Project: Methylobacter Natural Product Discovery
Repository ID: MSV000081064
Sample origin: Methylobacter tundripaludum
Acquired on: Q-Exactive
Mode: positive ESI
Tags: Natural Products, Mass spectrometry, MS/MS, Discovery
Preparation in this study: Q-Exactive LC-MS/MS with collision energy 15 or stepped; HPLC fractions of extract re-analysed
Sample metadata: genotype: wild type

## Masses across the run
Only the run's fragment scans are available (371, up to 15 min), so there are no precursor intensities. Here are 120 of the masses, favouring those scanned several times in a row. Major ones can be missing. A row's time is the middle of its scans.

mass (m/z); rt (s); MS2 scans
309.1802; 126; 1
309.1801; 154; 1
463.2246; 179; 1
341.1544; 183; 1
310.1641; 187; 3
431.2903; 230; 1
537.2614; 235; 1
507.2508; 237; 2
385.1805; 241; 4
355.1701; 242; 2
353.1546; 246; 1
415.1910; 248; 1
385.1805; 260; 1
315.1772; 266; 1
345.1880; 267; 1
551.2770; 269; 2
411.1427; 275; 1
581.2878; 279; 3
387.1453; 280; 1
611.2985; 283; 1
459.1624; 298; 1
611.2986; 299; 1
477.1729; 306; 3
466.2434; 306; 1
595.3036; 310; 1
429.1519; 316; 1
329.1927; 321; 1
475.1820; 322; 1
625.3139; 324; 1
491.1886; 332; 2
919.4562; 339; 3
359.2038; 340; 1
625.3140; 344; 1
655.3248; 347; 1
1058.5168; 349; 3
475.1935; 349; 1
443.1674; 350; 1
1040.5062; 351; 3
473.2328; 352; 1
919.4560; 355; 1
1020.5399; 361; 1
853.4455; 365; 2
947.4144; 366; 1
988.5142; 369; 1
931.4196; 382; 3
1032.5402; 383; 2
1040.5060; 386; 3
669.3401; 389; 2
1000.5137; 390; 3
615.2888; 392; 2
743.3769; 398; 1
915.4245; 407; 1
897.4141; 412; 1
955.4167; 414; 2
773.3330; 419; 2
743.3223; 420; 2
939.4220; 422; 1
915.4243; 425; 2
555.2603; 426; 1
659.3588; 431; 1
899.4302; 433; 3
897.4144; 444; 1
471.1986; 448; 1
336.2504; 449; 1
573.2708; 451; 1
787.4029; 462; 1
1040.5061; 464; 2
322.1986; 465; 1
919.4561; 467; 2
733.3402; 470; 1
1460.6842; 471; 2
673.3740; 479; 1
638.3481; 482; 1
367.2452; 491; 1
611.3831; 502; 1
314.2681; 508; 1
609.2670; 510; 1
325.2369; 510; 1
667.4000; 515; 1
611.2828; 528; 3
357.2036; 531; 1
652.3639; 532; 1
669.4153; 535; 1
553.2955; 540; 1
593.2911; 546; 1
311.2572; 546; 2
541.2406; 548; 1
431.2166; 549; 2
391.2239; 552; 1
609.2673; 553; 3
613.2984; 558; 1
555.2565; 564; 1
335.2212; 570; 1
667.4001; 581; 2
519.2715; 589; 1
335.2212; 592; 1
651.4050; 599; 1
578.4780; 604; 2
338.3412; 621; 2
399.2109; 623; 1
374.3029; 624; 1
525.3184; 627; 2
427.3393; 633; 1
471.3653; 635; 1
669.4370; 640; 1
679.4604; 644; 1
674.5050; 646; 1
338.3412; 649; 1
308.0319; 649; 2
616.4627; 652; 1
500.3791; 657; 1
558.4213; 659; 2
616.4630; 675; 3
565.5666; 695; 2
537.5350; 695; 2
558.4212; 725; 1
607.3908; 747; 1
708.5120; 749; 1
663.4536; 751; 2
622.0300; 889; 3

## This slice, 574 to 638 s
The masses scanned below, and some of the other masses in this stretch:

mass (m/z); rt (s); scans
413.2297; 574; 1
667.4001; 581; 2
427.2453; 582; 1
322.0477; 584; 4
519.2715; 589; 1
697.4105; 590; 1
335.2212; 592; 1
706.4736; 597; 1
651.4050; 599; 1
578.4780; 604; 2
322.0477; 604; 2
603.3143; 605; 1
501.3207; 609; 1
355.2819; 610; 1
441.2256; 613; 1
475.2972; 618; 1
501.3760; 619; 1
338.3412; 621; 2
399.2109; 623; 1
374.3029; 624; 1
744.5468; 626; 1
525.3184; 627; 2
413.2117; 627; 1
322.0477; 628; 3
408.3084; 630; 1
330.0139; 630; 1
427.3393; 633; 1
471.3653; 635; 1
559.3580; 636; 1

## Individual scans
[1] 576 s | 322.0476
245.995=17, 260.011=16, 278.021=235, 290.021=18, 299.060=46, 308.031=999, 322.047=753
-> Candidate ion formulas, none certain: C15H13ClNO5+, score 0.17.

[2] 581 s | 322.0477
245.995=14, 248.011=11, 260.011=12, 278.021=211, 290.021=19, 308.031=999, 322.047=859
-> Candidate ion formulas, none certain: C15H13ClNO5+, score 0.25.

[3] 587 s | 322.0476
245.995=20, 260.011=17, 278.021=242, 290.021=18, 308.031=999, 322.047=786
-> Candidate ion formulas, none certain: C15H13ClNO5+, score 0.25.

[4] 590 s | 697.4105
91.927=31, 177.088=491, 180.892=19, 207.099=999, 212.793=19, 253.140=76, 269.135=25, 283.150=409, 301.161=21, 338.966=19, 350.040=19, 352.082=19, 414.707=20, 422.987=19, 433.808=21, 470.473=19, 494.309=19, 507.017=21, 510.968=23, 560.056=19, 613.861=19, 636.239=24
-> Candidate ion formulas, none certain: C32H61N2O14+, score 0.10.

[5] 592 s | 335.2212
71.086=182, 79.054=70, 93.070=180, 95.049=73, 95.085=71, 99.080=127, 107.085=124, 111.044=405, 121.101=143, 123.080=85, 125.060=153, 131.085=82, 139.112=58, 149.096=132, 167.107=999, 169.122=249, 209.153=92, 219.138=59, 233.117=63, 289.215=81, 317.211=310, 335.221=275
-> Composition C20H31O4+; not identified further.
Assigned peaks:
  335.221: C20H31O4+ (precursor)
  317.211: C20H29O3+ loss of H2O
  289.215: C19H29O2+ loss of CH2O2
  233.117: C14H17O3+ loss of C6H14O
  219.138: C14H19O2+ loss of C6H12O2
  209.153: C13H21O2+ loss of C7H10O2
  169.122: C10H17O2+ loss of C10H14O2
  167.107: C10H15O2+ loss of C10H16O2
  149.096: C10H13O+ loss of C10H18O3
  139.112: C9H15O+ loss of C11H16O3
  131.085: C10H11+
  125.060: C7H9O2+
  123.080: C8H11O+
  121.101: C9H13+
  111.044: C6H7O2+
  107.085: C8H11+
  99.080: C6H11O+
  95.085: C7H11+
  95.049: C6H7O+
  93.070: C7H9+
  79.054: C6H7+
  71.086: C5H11+

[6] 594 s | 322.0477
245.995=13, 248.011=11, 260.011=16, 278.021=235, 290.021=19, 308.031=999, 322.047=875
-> Candidate ion formulas, none certain: C15H13ClNO5+, score 0.23.

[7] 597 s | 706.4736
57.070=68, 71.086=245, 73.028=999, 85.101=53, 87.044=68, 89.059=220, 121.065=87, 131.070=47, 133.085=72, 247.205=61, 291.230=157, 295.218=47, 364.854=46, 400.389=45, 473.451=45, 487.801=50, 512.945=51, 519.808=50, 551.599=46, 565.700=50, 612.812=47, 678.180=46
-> Ion formula probably C36H68NO12+.
Assigned peaks:
  247.205: C17H27O+
  133.085: C6H13O3+
  131.070: C6H11O3+
  121.065: C8H9O+
  89.059: C4H9O2+
  87.044: C4H7O2+
  85.101: C6H13+
  73.028: C3H5O2+
  71.086: C5H11+
  57.070: C4H9+

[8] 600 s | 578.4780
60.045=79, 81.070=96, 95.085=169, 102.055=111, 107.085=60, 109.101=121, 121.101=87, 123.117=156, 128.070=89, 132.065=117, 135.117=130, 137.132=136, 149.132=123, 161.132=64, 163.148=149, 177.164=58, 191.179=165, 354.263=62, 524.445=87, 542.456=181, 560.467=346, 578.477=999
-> Likely formula C35H63NO5 ([M+H]+, ion C35H64NO5+).
Chance of each structure for C35H63NO5 [M+H]+:
  35-Amino-30,31,32,33,34-bacteriohopanepentol, CC(C(O)C(O)C(O)C(O)C(O)CN)C1CCC2(C)C1CCC1(C)C2CCC2C3(C)CCCC(C)(C)C3CCC21C: 7%
  CC1(C)CCCC2(C)C1CCC1(C)C2CCC2C3(C)CCC(C(CO)CC(O)C(O)C(O)C(O)CN)C3CCC21C: 3%
  other: 90%
Assigned peaks:
  578.477: C35H64NO5+ (precursor)
  560.467: C35H62NO4+ loss of H2O
  542.456: C35H60NO3+ loss of 2 H2O
  524.445: C35H58NO2+ loss of 3 H2O
  354.263: C20H36NO4+
  191.179: C14H23+
  177.164: C13H21+
  163.148: C12H19+
  161.132: C12H17+
  149.132: C11H17+
  137.132: C10H17+
  135.117: C10H15+
  132.065: C5H10NO3+
  128.070: C6H10NO2+
  123.117: C9H15+
  121.101: C9H13+
  109.101: C8H13+
  107.085: C8H11+
  102.055: C4H8NO2+
  95.085: C7H11+
  81.070: C6H9+
  60.045: C2H6NO+

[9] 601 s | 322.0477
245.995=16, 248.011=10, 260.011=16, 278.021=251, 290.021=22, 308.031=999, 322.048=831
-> Candidate ion formulas, none certain: C14H13NO6P+, score 0.13; C15H13ClNO5+, score 0.09.

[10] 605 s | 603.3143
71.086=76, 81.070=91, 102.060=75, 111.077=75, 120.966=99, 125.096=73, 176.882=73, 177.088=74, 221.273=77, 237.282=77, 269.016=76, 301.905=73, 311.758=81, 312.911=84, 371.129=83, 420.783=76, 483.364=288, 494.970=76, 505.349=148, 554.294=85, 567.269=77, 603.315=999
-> Low-mass fragments fit 81.070 C6H9+, 71.086 C5H11+.

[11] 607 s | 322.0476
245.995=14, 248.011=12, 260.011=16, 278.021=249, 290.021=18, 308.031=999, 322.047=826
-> Candidate ion formulas, none certain: C14H13NO6P+, score 0.18; C15H13ClNO5+, score 0.10.

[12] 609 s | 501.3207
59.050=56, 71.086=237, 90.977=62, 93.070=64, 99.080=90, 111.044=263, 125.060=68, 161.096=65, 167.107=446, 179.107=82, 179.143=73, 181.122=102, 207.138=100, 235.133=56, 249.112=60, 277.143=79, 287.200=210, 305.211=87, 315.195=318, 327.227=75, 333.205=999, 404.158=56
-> Composition C30H45O6+; not identified further.
Assigned peaks:
  333.205: C20H29O4+ loss of C10H16O2
  315.195: C20H27O3+ loss of C10H18O3
  305.211: C19H29O3+ loss of C11H16O3
  287.200: C19H27O2+
  277.143: C16H21O4+
  249.112: C14H17O4+
  235.133: C14H19O3+
  207.138: C13H19O2+
  181.122: C11H17O2+
  179.143: C12H19O+
  179.107: C11H15O2+
  167.107: C10H15O2+
  161.096: C11H13O+
  125.060: C7H9O2+
  111.044: C6H7O2+
  99.080: C6H11O+
  93.070: C7H9+
  71.086: C5H11+
  59.050: C3H7O+

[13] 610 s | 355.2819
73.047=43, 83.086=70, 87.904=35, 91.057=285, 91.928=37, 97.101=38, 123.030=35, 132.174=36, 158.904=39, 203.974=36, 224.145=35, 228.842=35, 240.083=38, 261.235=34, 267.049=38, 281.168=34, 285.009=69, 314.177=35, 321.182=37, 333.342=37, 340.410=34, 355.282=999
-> Low-mass fragments fit 97.101 C7H13+, 83.086 C6H11+.

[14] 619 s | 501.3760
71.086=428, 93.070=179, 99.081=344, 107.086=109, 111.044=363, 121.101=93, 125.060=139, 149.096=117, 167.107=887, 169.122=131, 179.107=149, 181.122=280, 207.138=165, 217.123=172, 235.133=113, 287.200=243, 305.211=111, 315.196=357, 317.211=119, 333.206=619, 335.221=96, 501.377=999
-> Low-mass fragments fit 169.122 C10H17O2+, 149.096 C10H13O+, 125.060 C7H9O2+, 121.101 C9H13+, 111.044 C6H7O2+, 107.086 C8H11+, 99.081 C6H11O+, 93.070 C7H9+, 71.086 C5H11+.

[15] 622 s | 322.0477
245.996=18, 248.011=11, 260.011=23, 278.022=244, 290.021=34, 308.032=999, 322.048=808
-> Candidate ion formulas, none certain: C14H13NO6P+, score 0.11; C15H13ClNO5+, score 0.09.

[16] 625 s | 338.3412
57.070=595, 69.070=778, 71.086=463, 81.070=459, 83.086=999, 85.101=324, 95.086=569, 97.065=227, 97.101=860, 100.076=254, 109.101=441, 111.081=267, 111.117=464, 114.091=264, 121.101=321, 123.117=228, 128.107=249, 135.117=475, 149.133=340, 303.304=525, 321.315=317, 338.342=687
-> Likely formula C22H43NO ([M+H]+, ion C22H44NO+). Likely class: Fatty Acyls.
Assigned peaks:
  338.342: C22H44NO+ (precursor)
  321.315: C22H41O+ loss of NH3
  303.304: C22H39+ loss of H2O + NH3
  149.133: C11H17+
  135.117: C10H15+
  128.107: C7H14NO+
  123.117: C9H15+
  121.101: C9H13+
  114.091: C6H12NO+
  111.117: C8H15+
  111.081: C7H11O+
  109.101: C8H13+
  100.076: C5H10NO+
  97.101: C7H13+
  97.065: C6H9O+
  95.086: C7H11+
  85.101: C6H13+
  83.086: C6H11+
  81.070: C6H9+
  71.086: C5H11+
  69.070: C5H9+
  57.070: C4H9+

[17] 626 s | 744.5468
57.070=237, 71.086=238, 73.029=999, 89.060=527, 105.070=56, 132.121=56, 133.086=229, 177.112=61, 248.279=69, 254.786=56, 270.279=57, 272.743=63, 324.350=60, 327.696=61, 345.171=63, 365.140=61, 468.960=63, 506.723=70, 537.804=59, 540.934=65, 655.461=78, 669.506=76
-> Likely formula C37H74O13 ([M+NH4]+, ion C37H78NO13+).
Assigned peaks:
  655.461: C33H67O12+ loss of C4H11NO
  345.171: C20H25O5+
  270.279: C17H36NO+
  177.112: C8H17O4+
  133.086: C6H13O3+
  105.070: C8H9+
  89.060: C4H9O2+
  73.029: C3H5O2+
  71.086: C5H11+
  57.070: C4H9+

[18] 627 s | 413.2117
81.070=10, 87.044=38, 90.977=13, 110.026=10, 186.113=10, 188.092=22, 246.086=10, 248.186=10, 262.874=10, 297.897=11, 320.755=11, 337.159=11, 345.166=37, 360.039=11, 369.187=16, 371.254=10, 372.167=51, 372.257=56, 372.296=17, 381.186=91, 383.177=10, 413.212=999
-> Precursor loses CH4O to 381.186. Low-mass fragments fit 87.044 C4H7O2+, 81.070 C6H9+.

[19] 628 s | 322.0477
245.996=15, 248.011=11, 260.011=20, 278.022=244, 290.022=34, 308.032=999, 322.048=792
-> Candidate ion formulas, none certain: C14H13NO6P+, score 0.12; C15H13ClNO5+, score 0.09.

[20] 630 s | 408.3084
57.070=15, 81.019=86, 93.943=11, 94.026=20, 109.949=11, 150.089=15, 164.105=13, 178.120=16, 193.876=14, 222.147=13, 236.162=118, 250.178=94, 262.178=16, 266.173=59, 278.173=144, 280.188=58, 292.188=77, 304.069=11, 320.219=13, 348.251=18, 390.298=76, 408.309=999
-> Likely formula C22H43NO4 ([M+Na]+, ion C22H43NNaO4+).
Assigned peaks:
  408.309: C22H43NNaO4+ (precursor)
  390.298: C22H41NNaO3+ loss of H2O
  348.251: C19H35NNaO3+ loss of C3H8O
  320.219: C17H31NNaO3+ loss of C5H12O
  292.188: C15H27NNaO3+ loss of C7H16O
  280.188: C14H27NNaO3+ loss of C8H16O
  278.173: C14H25NNaO3+ loss of C8H18O
  266.173: C13H25NNaO3+ loss of C9H18O
  262.178: C14H25NNaO2+ loss of C8H18O2
  250.178: C13H25NNaO2+ loss of C9H18O2
  236.162: C12H23NNaO2+ loss of C10H20O2
  222.147: C11H21NNaO2+ loss of C11H22O2
  178.120: C9H17NNaO+
  164.105: C8H15NNaO+
  150.089: C7H13NNaO+
  94.026: C3H5NNaO+
  57.070: C4H9+

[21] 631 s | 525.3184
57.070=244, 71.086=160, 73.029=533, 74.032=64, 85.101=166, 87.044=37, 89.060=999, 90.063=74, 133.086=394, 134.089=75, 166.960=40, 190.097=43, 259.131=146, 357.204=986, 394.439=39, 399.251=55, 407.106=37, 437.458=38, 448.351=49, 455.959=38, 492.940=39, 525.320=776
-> Likely formula C30H46O6 ([M+Na]+, ion C30H46NaO6+).
Assigned peaks:
  525.320: C30H46NaO6+ (precursor)
  259.131: C14H20NaO3+
  85.101: C6H13+
  73.029: C3H5O2+
  71.086: C5H11+
  57.070: C4H9+

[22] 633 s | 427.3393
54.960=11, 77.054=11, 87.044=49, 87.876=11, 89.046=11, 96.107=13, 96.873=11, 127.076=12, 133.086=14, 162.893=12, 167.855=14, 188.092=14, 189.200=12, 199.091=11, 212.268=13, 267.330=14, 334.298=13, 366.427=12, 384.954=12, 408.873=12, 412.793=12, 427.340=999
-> Low-mass fragments fit 133.086 C6H13O3+, 127.076 C7H11O2+, 87.044 C4H7O2+. Possible markers: 133.086 (polyethylene glycol unit).

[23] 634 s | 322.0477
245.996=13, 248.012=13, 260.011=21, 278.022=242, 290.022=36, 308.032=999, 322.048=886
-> Candidate ion formulas, none certain: C14H13NO6P+, score 0.10; C15H13ClNO5+, score 0.09.

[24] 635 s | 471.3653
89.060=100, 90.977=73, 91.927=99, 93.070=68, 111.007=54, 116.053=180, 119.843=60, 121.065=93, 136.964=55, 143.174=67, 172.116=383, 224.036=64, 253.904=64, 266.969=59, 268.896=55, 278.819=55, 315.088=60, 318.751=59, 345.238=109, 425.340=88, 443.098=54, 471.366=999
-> Low-mass fragments fit 121.065 C8H9O+, 93.070 C7H9+, 89.060 C4H9O2+. Possible markers: 89.060 (polyethylene glycol unit).

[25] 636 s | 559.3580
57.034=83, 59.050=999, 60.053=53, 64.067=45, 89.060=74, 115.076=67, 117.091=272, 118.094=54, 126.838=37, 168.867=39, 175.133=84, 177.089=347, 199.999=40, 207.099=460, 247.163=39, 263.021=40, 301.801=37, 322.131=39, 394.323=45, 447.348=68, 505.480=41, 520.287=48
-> Low-mass fragments fit 117.091 C6H13O2+, 115.076 C6H11O2+, 89.060 C4H9O2+, 59.050 C3H7O+, 57.034 C3H5O+.

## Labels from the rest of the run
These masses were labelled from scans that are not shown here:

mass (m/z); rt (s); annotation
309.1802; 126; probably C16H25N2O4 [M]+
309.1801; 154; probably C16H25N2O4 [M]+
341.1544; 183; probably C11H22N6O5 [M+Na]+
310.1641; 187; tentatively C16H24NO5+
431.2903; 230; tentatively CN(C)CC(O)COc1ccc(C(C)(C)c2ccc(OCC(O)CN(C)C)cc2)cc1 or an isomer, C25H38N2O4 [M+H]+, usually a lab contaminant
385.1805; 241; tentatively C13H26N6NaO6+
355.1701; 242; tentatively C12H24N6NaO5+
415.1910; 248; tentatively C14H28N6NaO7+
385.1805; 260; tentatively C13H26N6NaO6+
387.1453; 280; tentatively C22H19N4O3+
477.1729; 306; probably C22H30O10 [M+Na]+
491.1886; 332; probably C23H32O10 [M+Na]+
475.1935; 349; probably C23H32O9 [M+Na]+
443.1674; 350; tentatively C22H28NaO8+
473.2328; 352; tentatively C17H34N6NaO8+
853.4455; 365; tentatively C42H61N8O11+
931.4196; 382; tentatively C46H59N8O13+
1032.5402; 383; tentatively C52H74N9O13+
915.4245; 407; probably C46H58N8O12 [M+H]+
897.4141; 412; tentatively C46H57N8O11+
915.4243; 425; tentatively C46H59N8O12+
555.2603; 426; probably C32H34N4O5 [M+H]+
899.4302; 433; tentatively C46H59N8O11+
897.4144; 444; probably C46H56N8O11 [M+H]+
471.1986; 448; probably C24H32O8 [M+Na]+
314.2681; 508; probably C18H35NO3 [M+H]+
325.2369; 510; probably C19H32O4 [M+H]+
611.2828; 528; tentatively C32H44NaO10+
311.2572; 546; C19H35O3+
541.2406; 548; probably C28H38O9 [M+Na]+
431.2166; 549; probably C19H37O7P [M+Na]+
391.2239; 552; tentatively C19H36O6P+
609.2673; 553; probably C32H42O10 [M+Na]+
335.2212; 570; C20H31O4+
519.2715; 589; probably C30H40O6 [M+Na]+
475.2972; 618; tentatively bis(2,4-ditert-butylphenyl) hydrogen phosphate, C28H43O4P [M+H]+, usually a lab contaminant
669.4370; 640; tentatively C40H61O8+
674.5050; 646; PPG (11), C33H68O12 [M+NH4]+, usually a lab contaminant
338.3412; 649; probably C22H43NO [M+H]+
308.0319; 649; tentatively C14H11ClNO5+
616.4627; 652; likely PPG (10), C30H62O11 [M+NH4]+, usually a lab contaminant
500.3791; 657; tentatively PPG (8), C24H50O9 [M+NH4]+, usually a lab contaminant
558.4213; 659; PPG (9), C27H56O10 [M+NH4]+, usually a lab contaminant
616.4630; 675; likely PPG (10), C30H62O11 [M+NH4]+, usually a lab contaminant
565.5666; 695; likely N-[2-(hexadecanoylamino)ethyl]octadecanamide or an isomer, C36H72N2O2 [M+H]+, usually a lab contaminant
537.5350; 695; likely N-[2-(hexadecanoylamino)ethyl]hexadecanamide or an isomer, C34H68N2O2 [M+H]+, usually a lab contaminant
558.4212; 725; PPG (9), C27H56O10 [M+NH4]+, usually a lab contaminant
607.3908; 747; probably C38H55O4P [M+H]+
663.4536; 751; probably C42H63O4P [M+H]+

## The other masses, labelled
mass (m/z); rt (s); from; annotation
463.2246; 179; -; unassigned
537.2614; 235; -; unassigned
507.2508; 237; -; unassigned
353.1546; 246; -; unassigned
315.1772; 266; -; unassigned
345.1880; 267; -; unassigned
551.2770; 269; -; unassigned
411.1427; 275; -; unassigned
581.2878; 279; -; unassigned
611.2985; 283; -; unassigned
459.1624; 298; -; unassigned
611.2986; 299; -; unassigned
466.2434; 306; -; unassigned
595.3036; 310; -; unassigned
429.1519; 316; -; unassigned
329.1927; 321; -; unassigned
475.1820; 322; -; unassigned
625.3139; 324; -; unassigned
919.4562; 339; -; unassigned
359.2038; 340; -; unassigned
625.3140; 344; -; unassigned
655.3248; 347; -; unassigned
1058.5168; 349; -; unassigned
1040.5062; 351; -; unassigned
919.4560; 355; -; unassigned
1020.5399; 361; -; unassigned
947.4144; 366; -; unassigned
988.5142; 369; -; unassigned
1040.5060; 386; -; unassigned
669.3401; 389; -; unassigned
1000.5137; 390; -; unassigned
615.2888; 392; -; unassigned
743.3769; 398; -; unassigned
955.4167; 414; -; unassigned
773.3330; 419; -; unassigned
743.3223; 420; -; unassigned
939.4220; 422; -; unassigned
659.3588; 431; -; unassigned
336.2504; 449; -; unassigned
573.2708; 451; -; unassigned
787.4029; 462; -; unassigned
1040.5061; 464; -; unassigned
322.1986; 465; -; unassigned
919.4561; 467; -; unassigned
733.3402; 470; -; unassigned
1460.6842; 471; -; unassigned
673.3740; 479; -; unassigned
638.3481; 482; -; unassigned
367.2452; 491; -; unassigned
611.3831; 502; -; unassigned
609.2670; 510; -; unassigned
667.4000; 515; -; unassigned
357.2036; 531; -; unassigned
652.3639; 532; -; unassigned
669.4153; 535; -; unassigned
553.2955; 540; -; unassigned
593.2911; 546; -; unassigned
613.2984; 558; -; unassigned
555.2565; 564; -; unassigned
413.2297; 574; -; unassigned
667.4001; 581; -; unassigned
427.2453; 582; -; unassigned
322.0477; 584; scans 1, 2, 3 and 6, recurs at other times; unassigned (perhaps background, or a peak's tail)
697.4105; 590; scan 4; unassigned
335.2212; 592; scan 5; C20H31O4+
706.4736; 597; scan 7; tentatively C36H68NO12+
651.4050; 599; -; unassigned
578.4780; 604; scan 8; probably C35H63NO5 [M+H]+
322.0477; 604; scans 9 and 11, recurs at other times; unassigned (perhaps background, or a peak's tail)
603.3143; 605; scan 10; unassigned
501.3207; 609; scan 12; C30H45O6+
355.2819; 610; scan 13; unassigned
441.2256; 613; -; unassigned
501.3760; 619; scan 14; unassigned
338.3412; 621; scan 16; probably C22H43NO [M+H]+
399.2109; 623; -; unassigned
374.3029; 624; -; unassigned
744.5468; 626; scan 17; probably C37H74O13 [M+NH4]+
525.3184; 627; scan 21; probably C30H46O6 [M+Na]+
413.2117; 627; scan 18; unassigned
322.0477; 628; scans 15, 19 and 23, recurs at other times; unassigned (perhaps background, or a peak's tail)
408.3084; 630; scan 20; probably C22H43NO4 [M+Na]+
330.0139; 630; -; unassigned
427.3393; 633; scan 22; unassigned
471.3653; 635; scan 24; unassigned
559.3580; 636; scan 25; unassigned
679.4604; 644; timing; probably [M+Na]+ of the molecule that gives 674.5050 (PPG (11)), usually a lab contaminant
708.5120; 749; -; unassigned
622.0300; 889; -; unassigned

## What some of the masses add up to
- At 646 s, 2 masses probably come from one molecule, PPG (11) (C33H68O12), usually a lab contaminant: 674.5050 [M+NH4]+ and 679.4604 [M+Na]+.